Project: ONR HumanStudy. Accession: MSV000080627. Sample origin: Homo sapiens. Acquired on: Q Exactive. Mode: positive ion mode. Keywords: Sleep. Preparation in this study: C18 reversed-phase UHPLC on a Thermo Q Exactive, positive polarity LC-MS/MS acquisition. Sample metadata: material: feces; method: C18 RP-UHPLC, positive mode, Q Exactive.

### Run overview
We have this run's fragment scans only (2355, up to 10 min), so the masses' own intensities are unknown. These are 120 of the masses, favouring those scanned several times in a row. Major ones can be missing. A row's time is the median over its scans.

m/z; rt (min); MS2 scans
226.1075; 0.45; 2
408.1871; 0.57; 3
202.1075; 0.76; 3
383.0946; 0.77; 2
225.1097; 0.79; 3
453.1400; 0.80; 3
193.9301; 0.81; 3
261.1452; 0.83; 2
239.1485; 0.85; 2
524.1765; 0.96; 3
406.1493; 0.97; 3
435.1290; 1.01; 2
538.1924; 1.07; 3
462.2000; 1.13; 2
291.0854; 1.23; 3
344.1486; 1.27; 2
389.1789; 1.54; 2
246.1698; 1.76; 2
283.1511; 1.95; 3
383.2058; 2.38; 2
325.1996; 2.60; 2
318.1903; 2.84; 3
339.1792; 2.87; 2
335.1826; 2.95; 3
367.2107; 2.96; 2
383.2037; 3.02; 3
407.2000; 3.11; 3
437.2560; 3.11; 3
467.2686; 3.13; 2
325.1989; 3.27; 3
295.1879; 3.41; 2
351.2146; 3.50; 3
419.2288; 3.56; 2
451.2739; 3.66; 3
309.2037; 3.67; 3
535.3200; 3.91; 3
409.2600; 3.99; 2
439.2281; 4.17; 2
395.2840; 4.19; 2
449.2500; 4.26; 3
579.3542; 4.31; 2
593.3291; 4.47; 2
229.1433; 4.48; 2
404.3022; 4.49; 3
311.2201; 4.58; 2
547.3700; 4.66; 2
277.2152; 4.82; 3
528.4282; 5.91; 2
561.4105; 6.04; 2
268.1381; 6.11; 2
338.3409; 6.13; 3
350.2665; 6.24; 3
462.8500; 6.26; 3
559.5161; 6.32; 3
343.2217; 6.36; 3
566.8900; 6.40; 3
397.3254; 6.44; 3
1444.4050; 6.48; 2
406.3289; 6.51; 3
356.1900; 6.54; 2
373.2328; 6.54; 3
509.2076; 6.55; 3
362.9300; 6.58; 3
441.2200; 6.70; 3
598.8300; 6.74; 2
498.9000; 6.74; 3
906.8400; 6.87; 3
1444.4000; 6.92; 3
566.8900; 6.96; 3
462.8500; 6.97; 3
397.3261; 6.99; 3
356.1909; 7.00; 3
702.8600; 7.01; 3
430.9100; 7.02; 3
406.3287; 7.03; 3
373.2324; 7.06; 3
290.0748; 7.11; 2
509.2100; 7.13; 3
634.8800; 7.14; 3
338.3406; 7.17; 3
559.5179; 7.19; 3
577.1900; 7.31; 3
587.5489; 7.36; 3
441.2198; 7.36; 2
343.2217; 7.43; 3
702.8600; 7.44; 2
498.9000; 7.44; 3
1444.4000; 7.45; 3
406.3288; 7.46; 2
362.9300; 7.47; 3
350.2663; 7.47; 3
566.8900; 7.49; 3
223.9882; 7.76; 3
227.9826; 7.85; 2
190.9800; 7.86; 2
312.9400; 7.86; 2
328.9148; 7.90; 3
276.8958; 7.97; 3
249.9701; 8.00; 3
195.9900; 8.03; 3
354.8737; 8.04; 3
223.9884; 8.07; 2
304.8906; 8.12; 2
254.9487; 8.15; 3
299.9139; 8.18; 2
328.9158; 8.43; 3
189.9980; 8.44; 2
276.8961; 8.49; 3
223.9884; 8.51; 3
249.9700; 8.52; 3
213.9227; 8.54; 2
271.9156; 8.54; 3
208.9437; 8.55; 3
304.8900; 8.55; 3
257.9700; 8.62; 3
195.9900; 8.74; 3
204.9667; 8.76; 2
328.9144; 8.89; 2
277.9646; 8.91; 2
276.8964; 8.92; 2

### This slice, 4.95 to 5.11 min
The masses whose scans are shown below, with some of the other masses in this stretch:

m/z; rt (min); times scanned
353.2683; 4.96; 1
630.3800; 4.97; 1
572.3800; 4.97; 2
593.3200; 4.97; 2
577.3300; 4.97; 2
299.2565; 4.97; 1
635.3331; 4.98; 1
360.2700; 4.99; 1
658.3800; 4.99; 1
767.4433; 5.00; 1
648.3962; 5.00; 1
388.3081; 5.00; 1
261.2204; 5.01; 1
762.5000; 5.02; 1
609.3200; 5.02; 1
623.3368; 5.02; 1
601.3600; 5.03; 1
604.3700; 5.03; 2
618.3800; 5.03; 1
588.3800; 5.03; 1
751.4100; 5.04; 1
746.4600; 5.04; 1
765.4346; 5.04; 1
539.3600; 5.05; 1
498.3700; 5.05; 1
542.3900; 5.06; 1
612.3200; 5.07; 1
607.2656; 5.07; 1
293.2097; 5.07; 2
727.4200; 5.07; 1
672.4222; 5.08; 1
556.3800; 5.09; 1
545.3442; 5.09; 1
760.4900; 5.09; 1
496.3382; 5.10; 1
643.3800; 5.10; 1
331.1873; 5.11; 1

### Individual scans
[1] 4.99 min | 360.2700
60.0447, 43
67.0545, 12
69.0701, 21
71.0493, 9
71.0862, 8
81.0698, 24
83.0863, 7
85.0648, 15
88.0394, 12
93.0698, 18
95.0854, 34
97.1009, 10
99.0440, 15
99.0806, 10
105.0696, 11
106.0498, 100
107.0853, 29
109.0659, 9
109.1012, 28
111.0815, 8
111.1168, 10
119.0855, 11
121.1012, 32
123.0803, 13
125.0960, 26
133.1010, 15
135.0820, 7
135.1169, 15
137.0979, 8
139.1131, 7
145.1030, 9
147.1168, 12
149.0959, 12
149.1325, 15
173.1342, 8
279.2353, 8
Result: Tentative composition C17H39NNaO5+. This ion alone may not settle the call.
Peak assignments:
- 149.1325 C11H17+
- 149.0959 C10H13O+
- 147.1168 C11H15+
- 135.1169 C10H15+
- 133.1010 C10H13+
- 121.1012 C9H13+
- 119.0855 C9H11+
- 111.1168 C8H15+
- 111.0815 C7H11O+
- 109.1012 C8H13+
- 109.0659 C7H9O+
- 107.0853 C8H11+
- 106.0498 C3H8NO3+
- 105.0696 C8H9+
- 99.0806 C6H11O+
- 99.0440 C5H7O2+
- 97.1009 C7H13+
- 95.0854 C7H11+
- 93.0698 C7H9+
- 88.0394 C3H6NO2+
- 85.0648 C5H9O+
- 83.0863 C6H11+
- 81.0698 C6H9+
- 71.0862 C5H11+
- 71.0493 C4H7O+
- 69.0701 C5H9+
- 67.0545 C5H7+
- 60.0447 C2H6NO+

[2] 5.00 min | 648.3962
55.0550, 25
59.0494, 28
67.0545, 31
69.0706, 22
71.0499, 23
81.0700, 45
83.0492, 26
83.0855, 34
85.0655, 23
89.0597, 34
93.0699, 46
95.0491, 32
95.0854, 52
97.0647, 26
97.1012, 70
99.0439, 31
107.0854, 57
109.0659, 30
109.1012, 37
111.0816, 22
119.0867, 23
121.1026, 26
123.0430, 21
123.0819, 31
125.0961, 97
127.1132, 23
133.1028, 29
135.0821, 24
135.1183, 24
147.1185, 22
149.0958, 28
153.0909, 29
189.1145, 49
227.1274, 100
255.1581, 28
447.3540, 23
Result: Tentative composition C32H58NO12+. This scan alone may not settle the call.
Peak assignments:
- 255.1581 C14H23O4+
- 227.1274 C12H19O4+
- 153.0909 C9H13O2+
- 149.0958 C10H13O+
- 123.0430 C7H7O2+
- 119.0867 C9H11+
- 111.0816 C7H11O+
- 109.1012 C8H13+
- 109.0659 C7H9O+
- 107.0854 C8H11+
- 99.0439 C5H7O2+
- 97.1012 C7H13+
- 97.0647 C6H9O+
- 95.0854 C7H11+
- 95.0491 C6H7O+
- 93.0699 C7H9+
- 89.0597 C4H9O2+
- 85.0655 C5H9O+
- 83.0855 C6H11+
- 83.0492 C5H7O+
- 81.0700 C6H9+
- 71.0499 C4H7O+
- 69.0706 C5H9+
- 67.0545 C5H7+
- 59.0494 C3H7O+
- 55.0550 C4H7+

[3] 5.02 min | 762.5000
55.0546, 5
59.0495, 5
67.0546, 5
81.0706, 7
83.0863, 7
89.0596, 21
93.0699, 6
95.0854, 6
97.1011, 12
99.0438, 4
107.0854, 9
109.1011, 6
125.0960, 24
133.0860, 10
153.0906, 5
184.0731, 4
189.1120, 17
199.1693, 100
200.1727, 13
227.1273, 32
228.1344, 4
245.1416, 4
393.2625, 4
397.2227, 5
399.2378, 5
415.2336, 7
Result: Tentative composition C39H72NO13+. This scan alone may not settle the call.
Peak assignments:
- 415.2336 C21H35O8+
- 399.2378 C21H35O7+
- 397.2227 C21H33O7+
- 393.2625 C23H37O5+
- 227.1273 C12H19O4+
- 199.1693 C12H23O2+
- 189.1120 C9H17O4+
- 153.0906 C9H13O2+
- 133.0860 C6H13O3+
- 109.1011 C8H13+
- 107.0854 C8H11+
- 99.0438 C5H7O2+
- 97.1011 C7H13+
- 95.0854 C7H11+
- 93.0699 C7H9+
- 89.0596 C4H9O2+
- 83.0863 C6H11+
- 81.0706 C6H9+
- 67.0546 C5H7+
- 59.0495 C3H7O+
- 55.0546 C4H7+

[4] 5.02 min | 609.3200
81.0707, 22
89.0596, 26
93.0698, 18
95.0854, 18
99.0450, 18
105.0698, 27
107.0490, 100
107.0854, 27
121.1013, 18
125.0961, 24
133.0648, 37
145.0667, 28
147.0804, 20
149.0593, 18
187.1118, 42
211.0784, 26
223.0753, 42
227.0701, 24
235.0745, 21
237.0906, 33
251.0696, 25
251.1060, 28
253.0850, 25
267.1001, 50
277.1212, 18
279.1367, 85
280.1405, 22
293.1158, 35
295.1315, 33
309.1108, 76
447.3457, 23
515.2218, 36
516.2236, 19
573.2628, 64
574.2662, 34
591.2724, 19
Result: C30H50NaO11+; most likely C30H50O11 as [M+Na]+. No structure assigned. This ion alone may not settle the call.
Peak assignments:
- 237.0906 C16H13O2+
- 227.0701 C14H11O3+
- 223.0753 C15H11O2+
- 187.1118 C13H15O+
- 149.0593 C9H9O2+
- 147.0804 C10H11O+
- 133.0648 C9H9O+
- 121.1013 C9H13+
- 107.0854 C8H11+
- 107.0490 C7H7O+
- 105.0698 C8H9+
- 99.0450 C5H7O2+
- 95.0854 C7H11+
- 93.0698 C7H9+
- 89.0596 C4H9O2+
- 81.0707 C6H9+

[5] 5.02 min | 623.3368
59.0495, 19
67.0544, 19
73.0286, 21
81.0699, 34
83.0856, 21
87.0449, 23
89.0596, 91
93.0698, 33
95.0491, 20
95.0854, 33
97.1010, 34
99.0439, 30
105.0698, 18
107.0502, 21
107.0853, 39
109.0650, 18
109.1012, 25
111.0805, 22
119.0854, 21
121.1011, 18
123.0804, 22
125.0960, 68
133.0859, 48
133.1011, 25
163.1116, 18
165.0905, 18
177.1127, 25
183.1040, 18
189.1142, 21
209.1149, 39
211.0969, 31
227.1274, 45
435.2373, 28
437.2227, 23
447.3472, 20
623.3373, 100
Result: C31H52NaO11+; most likely C31H52O11 as [M+Na]+. No structure assigned. This scan alone may not settle the call.
Peak assignments:
- 623.3373 precursor
- 227.1274 C12H19O4+
- 211.0969 C11H15O4+
- 209.1149 C10H18NaO3+
- 177.1127 C8H17O4+
- 165.0905 C10H13O2+
- 163.1116 C11H15O+
- 133.1011 C10H13+
- 133.0859 C6H13O3+
- 121.1011 C9H13+
- 119.0854 C9H11+
- 111.0805 C7H11O+
- 109.1012 C8H13+
- 109.0650 C7H9O+
- 107.0853 C8H11+
- 107.0502 C7H7O+
- 105.0698 C8H9+
- 99.0439 C5H7O2+
- 97.1010 C7H13+
- 95.0854 C7H11+
- 95.0491 C6H7O+
- 93.0698 C7H9+
- 89.0596 C4H9O2+
- 87.0449 C4H7O2+
- 83.0856 C6H11+
- 81.0699 C6H9+
- 73.0286 C3H5O2+
- 67.0544 C5H7+
- 59.0495 C3H7O+

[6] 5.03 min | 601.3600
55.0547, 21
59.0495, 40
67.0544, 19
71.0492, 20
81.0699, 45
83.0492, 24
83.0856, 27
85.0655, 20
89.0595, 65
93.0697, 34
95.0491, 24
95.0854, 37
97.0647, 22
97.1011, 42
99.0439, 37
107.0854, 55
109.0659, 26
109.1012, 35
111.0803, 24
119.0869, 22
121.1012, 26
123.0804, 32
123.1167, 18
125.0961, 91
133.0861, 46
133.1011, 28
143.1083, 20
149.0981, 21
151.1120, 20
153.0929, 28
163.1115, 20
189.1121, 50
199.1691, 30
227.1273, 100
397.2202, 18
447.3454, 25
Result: C31H53O11+; most likely C31H52O11 as [M+H]+. No structure assigned. This ion alone may not settle the call.
Peak assignments:
- 447.3454 C28H47O4+
- 397.2202 C21H33O7+
- 227.1273 C12H19O4+
- 199.1691 C12H23O2+
- 189.1121 C9H17O4+
- 163.1115 C11H15O+
- 151.1120 C10H15O+
- 133.1011 C10H13+
- 133.0861 C6H13O3+
- 123.1167 C9H15+
- 121.1012 C9H13+
- 111.0803 C7H11O+
- 109.1012 C8H13+
- 109.0659 C7H9O+
- 107.0854 C8H11+
- 99.0439 C5H7O2+
- 97.1011 C7H13+
- 97.0647 C6H9O+
- 95.0854 C7H11+
- 95.0491 C6H7O+
- 93.0697 C7H9+
- 89.0595 C4H9O2+
- 85.0655 C5H9O+
- 83.0856 C6H11+
- 83.0492 C5H7O+
- 81.0699 C6H9+
- 71.0492 C4H7O+
- 67.0544 C5H7+
- 59.0495 C3H7O+
- 55.0547 C4H7+

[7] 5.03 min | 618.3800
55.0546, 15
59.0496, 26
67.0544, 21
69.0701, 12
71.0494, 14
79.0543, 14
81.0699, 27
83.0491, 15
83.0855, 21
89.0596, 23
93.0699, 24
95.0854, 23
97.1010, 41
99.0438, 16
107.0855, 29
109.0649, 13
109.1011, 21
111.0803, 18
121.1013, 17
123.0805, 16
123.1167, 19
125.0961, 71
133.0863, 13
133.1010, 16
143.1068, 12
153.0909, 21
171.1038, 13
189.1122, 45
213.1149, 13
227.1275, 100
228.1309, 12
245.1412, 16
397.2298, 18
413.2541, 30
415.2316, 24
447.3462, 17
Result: Comes out with scan 5, and together they fit one molecule, C31H52O11, as [M+Na]+ there and [M+NH4]+ here. So this ion is probably C31H56NO11+.
Peak assignments:
- 447.3462 C28H47O4+
- 415.2316 C21H35O8+
- 413.2541 C22H37O7+
- 227.1275 C12H19O4+
- 189.1122 C9H17O4+
- 153.0909 C9H13O2+
- 143.1068 C8H15O2+
- 133.1010 C10H13+
- 133.0863 C6H13O3+
- 123.1167 C9H15+
- 121.1013 C9H13+
- 111.0803 C7H11O+
- 109.1011 C8H13+
- 109.0649 C7H9O+
- 107.0855 C8H11+
- 99.0438 C5H7O2+
- 97.1010 C7H13+
- 95.0854 C7H11+
- 93.0699 C7H9+
- 89.0596 C4H9O2+
- 83.0855 C6H11+
- 83.0491 C5H7O+
- 81.0699 C6H9+
- 79.0543 C6H7+
- 71.0494 C4H7O+
- 69.0701 C5H9+
- 67.0544 C5H7+
- 59.0496 C3H7O+
- 55.0546 C4H7+

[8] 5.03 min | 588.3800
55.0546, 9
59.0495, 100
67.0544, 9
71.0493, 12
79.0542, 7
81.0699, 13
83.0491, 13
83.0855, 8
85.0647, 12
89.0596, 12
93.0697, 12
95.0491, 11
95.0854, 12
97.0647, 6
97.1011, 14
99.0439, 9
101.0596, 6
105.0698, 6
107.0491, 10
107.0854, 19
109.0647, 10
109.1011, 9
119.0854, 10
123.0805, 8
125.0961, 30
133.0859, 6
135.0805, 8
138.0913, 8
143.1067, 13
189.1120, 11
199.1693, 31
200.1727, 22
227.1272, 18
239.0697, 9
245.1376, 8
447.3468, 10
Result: Low-mass fragments fit 119.0854 C9H11+, 109.1011 C8H13+, 107.0854 C8H11+, 105.0698 C8H9+, 97.1011 C7H13+, 95.0854 C7H11+, 93.0697 C7H9+, 89.0596 C4H9O2+, 83.0855 C6H11+, 81.0699 C6H9+, 79.0542 C6H7+, 67.0544 C5H7+, 59.0495 C3H7O+, 55.0546 C4H7+. No formula scored well. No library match.

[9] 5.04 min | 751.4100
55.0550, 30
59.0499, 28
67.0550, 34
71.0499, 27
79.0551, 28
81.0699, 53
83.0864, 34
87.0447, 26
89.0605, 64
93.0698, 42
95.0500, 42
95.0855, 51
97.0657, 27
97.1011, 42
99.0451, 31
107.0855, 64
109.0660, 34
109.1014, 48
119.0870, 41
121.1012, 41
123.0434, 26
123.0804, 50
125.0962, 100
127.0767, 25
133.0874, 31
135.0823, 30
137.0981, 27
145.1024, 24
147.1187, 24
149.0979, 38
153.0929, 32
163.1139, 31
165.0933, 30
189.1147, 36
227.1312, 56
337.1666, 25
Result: Low-mass fragments fit 145.1024 C11H13+, 121.1012 C9H13+, 109.1014 C8H13+, 109.0660 C7H9O+, 107.0855 C8H11+, 99.0451 C5H7O2+, 97.1011 C7H13+, 97.0657 C6H9O+, 95.0855 C7H11+, 95.0500 C6H7O+, 93.0698 C7H9+, 89.0605 C4H9O2+, 87.0447 C4H7O2+, 83.0864 C6H11+, 81.0699 C6H9+, 79.0551 C6H7+, 71.0499 C4H7O+, 67.0550 C5H7+, 59.0499 C3H7O+, 55.0550 C4H7+. Often a marker: 89.0605 (polyethylene glycol unit); isomers are possible. No formula scored well. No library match.

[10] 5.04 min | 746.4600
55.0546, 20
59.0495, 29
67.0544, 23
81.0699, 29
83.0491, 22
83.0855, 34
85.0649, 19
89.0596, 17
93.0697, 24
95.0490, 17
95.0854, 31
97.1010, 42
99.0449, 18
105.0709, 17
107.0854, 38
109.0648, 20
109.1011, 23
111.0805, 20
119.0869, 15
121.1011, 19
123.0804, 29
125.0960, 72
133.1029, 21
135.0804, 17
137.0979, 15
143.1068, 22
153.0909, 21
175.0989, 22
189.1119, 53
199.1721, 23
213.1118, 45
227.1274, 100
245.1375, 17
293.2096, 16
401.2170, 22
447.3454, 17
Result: Low-mass fragments fit 121.1011 C9H13+, 109.1011 C8H13+, 107.0854 C8H11+, 105.0709 C8H9+, 99.0449 C5H7O2+, 97.1010 C7H13+, 95.0854 C7H11+, 93.0697 C7H9+, 89.0596 C4H9O2+, 83.0855 C6H11+, 81.0699 C6H9+, 67.0544 C5H7+, 59.0495 C3H7O+, 55.0546 C4H7+. Often a marker: 89.0596 (polyethylene glycol unit); isomers are possible. No formula scored well. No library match.

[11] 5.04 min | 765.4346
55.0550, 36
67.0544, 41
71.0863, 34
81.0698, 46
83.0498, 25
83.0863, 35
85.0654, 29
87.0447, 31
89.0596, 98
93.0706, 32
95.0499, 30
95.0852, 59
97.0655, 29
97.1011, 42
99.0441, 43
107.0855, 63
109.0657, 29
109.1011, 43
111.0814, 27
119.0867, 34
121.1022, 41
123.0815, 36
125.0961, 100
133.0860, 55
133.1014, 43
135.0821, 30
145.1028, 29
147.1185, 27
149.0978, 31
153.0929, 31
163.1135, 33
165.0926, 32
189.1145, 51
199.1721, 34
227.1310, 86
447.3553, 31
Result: Tentative composition C39H66NaO13+. This scan alone may not settle the call.
Peak assignments:
- 133.1014 C10H13+
- 133.0860 C6H13O3+
- 121.1022 C9H13+
- 119.0867 C9H11+
- 111.0814 C7H11O+
- 109.1011 C8H13+
- 109.0657 C7H9O+
- 107.0855 C8H11+
- 99.0441 C5H7O2+
- 97.1011 C7H13+
- 97.0655 C6H9O+
- 95.0852 C7H11+
- 95.0499 C6H7O+
- 93.0706 C7H9+
- 89.0596 C4H9O2+
- 87.0447 C4H7O2+
- 85.0654 C5H9O+
- 83.0863 C6H11+
- 83.0498 C5H7O+
- 81.0698 C6H9+
- 71.0863 C5H11+
- 67.0544 C5H7+
- 55.0550 C4H7+

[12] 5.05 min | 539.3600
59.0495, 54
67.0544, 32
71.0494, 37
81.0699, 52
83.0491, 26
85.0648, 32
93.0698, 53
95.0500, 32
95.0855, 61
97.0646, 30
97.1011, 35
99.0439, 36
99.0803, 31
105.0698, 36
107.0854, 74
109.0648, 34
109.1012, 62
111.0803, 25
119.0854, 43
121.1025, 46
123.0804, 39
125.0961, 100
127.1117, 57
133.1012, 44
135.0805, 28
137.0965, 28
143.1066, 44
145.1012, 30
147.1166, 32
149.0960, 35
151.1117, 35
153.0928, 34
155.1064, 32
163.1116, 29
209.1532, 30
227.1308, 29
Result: Tentative composition C30H51O8+.
Peak assignments:
- 209.1532 C13H21O2+
- 163.1116 C11H15O+
- 155.1064 C9H15O2+
- 151.1117 C10H15O+
- 149.0960 C10H13O+
- 147.1166 C11H15+
- 145.1012 C11H13+
- 143.1066 C8H15O2+
- 137.0965 C9H13O+
- 135.0805 C9H11O+
- 133.1012 C10H13+
- 127.1117 C8H15O+
- 119.0854 C9H11+
- 111.0803 C7H11O+
- 109.1012 C8H13+
- 109.0648 C7H9O+
- 107.0854 C8H11+
- 105.0698 C8H9+
- 99.0803 C6H11O+
- 99.0439 C5H7O2+
- 97.1011 C7H13+
- 97.0646 C6H9O+
- 95.0855 C7H11+
- 95.0500 C6H7O+
- 93.0698 C7H9+
- 85.0648 C5H9O+
- 83.0491 C5H7O+
- 81.0699 C6H9+
- 71.0494 C4H7O+
- 67.0544 C5H7+
- 59.0495 C3H7O+

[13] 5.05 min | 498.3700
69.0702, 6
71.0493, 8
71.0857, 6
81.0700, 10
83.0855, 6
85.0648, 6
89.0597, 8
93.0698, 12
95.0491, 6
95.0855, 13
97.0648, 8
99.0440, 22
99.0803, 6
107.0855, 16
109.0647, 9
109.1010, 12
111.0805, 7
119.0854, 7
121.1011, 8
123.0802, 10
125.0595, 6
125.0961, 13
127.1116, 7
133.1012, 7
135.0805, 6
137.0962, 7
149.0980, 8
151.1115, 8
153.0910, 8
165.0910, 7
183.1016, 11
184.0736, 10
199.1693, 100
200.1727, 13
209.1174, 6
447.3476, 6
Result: Low-mass fragments fit 133.1012 C10H13+, 121.1011 C9H13+, 119.0854 C9H11+, 109.1010 C8H13+, 107.0855 C8H11+, 95.0855 C7H11+, 93.0698 C7H9+, 89.0597 C4H9O2+, 83.0855 C6H11+, 81.0700 C6H9+, 71.0857 C5H11+, 69.0702 C5H9+. No formula scored well. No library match.

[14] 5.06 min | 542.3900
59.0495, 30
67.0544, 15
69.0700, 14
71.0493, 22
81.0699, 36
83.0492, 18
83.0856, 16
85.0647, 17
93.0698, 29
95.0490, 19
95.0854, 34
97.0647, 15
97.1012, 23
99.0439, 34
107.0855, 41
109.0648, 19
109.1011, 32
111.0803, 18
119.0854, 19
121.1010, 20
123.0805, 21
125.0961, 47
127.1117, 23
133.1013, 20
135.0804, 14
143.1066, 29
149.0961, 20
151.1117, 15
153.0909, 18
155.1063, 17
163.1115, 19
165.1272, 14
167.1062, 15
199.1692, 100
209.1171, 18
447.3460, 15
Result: Low-mass fragments fit 133.1013 C10H13+, 121.1010 C9H13+, 119.0854 C9H11+, 109.1011 C8H13+, 107.0855 C8H11+, 97.1012 C7H13+, 95.0854 C7H11+, 93.0698 C7H9+, 83.0856 C6H11+, 81.0699 C6H9+, 69.0700 C5H9+, 67.0544 C5H7+, 59.0495 C3H7O+. Candidate ion formulas, none certain: C26H56NO10+, score 0.14. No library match.

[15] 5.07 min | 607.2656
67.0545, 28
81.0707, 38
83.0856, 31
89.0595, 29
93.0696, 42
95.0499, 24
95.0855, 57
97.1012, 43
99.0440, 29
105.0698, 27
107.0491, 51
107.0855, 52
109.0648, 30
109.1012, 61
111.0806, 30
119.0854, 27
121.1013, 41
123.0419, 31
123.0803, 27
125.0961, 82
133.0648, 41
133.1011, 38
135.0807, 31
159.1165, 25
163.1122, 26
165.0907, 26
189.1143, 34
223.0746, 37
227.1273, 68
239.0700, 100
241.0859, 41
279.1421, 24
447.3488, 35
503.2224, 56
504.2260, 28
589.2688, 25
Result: Low-mass fragments fit 159.1165 C12H15+, 133.1011 C10H13+, 121.1013 C9H13+, 119.0854 C9H11+, 109.1012 C8H13+, 107.0855 C8H11+, 105.0698 C8H9+, 97.1012 C7H13+, 95.0855 C7H11+, 95.0499 C6H7O+, 93.0696 C7H9+, 89.0595 C4H9O2+, 83.0856 C6H11+, 81.0707 C6H9+, 67.0545 C5H7+. Often a marker: 89.0595 (polyethylene glycol unit); isomers are possible. No formula scored well. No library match.

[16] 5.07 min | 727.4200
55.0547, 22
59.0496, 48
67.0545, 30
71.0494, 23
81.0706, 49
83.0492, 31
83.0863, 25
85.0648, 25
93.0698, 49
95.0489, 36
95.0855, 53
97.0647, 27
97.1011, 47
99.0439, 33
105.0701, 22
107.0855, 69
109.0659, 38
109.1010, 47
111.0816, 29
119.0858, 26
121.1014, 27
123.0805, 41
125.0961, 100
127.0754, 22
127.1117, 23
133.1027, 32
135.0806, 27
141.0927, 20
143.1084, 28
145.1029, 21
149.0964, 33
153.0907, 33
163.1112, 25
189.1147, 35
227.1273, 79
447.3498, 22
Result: Low-mass fragments fit 121.1014 C9H13+, 119.0858 C9H11+, 111.0816 C7H11O+, 109.1010 C8H13+, 109.0659 C7H9O+, 107.0855 C8H11+, 105.0701 C8H9+, 97.1011 C7H13+, 95.0855 C7H11+, 93.0698 C7H9+, 83.0863 C6H11+, 81.0706 C6H9+, 67.0545 C5H7+, 59.0496 C3H7O+, 55.0547 C4H7+. Candidate ion formulas, none certain: C45H59O8+, score 0.20. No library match.

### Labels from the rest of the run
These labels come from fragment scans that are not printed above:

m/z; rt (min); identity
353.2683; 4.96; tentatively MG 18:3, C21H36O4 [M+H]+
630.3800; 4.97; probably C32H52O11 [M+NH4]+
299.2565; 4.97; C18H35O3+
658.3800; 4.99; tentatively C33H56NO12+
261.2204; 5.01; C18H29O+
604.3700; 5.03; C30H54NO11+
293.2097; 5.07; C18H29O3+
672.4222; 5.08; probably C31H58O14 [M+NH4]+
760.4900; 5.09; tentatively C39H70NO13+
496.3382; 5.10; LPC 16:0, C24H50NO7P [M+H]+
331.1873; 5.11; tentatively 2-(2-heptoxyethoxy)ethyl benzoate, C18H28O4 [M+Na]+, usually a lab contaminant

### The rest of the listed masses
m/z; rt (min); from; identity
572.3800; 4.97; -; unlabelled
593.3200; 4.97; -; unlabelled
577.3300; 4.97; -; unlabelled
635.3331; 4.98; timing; probably [M+Na]+ of the molecule that gives 630.3800 (C32H52O11)
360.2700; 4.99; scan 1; tentatively C17H39NNaO5+
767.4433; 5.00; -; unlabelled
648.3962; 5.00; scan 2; tentatively C32H58NO12+
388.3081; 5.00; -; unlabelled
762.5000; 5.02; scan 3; tentatively C39H72NO13+
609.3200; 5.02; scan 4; probably C30H50O11 [M+Na]+
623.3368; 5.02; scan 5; probably C31H52O11 [M+Na]+
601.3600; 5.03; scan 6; probably C31H52O11 [M+H]+
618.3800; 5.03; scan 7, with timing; probably [M+NH4]+ of the molecule that gives 623.3368 (C31H52O11)
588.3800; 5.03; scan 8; unlabelled
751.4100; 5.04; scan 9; unlabelled
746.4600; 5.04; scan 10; unlabelled
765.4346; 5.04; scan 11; tentatively C39H66NaO13+
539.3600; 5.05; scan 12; tentatively C30H51O8+
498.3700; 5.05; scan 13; unlabelled
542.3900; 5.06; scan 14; unlabelled
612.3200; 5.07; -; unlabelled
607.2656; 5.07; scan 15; unlabelled
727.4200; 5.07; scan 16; unlabelled
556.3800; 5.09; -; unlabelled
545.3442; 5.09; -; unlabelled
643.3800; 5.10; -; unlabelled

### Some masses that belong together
- At 4.97 min, 2 masses probably come from one molecule, C32H52O11: 630.3800 [M+NH4]+ and 635.3331 [M+Na]+.
- At 5.02 min, 2 masses probably come from one molecule, C31H52O11: 623.3368 [M+Na]+ and 618.3800 [M+NH4]+.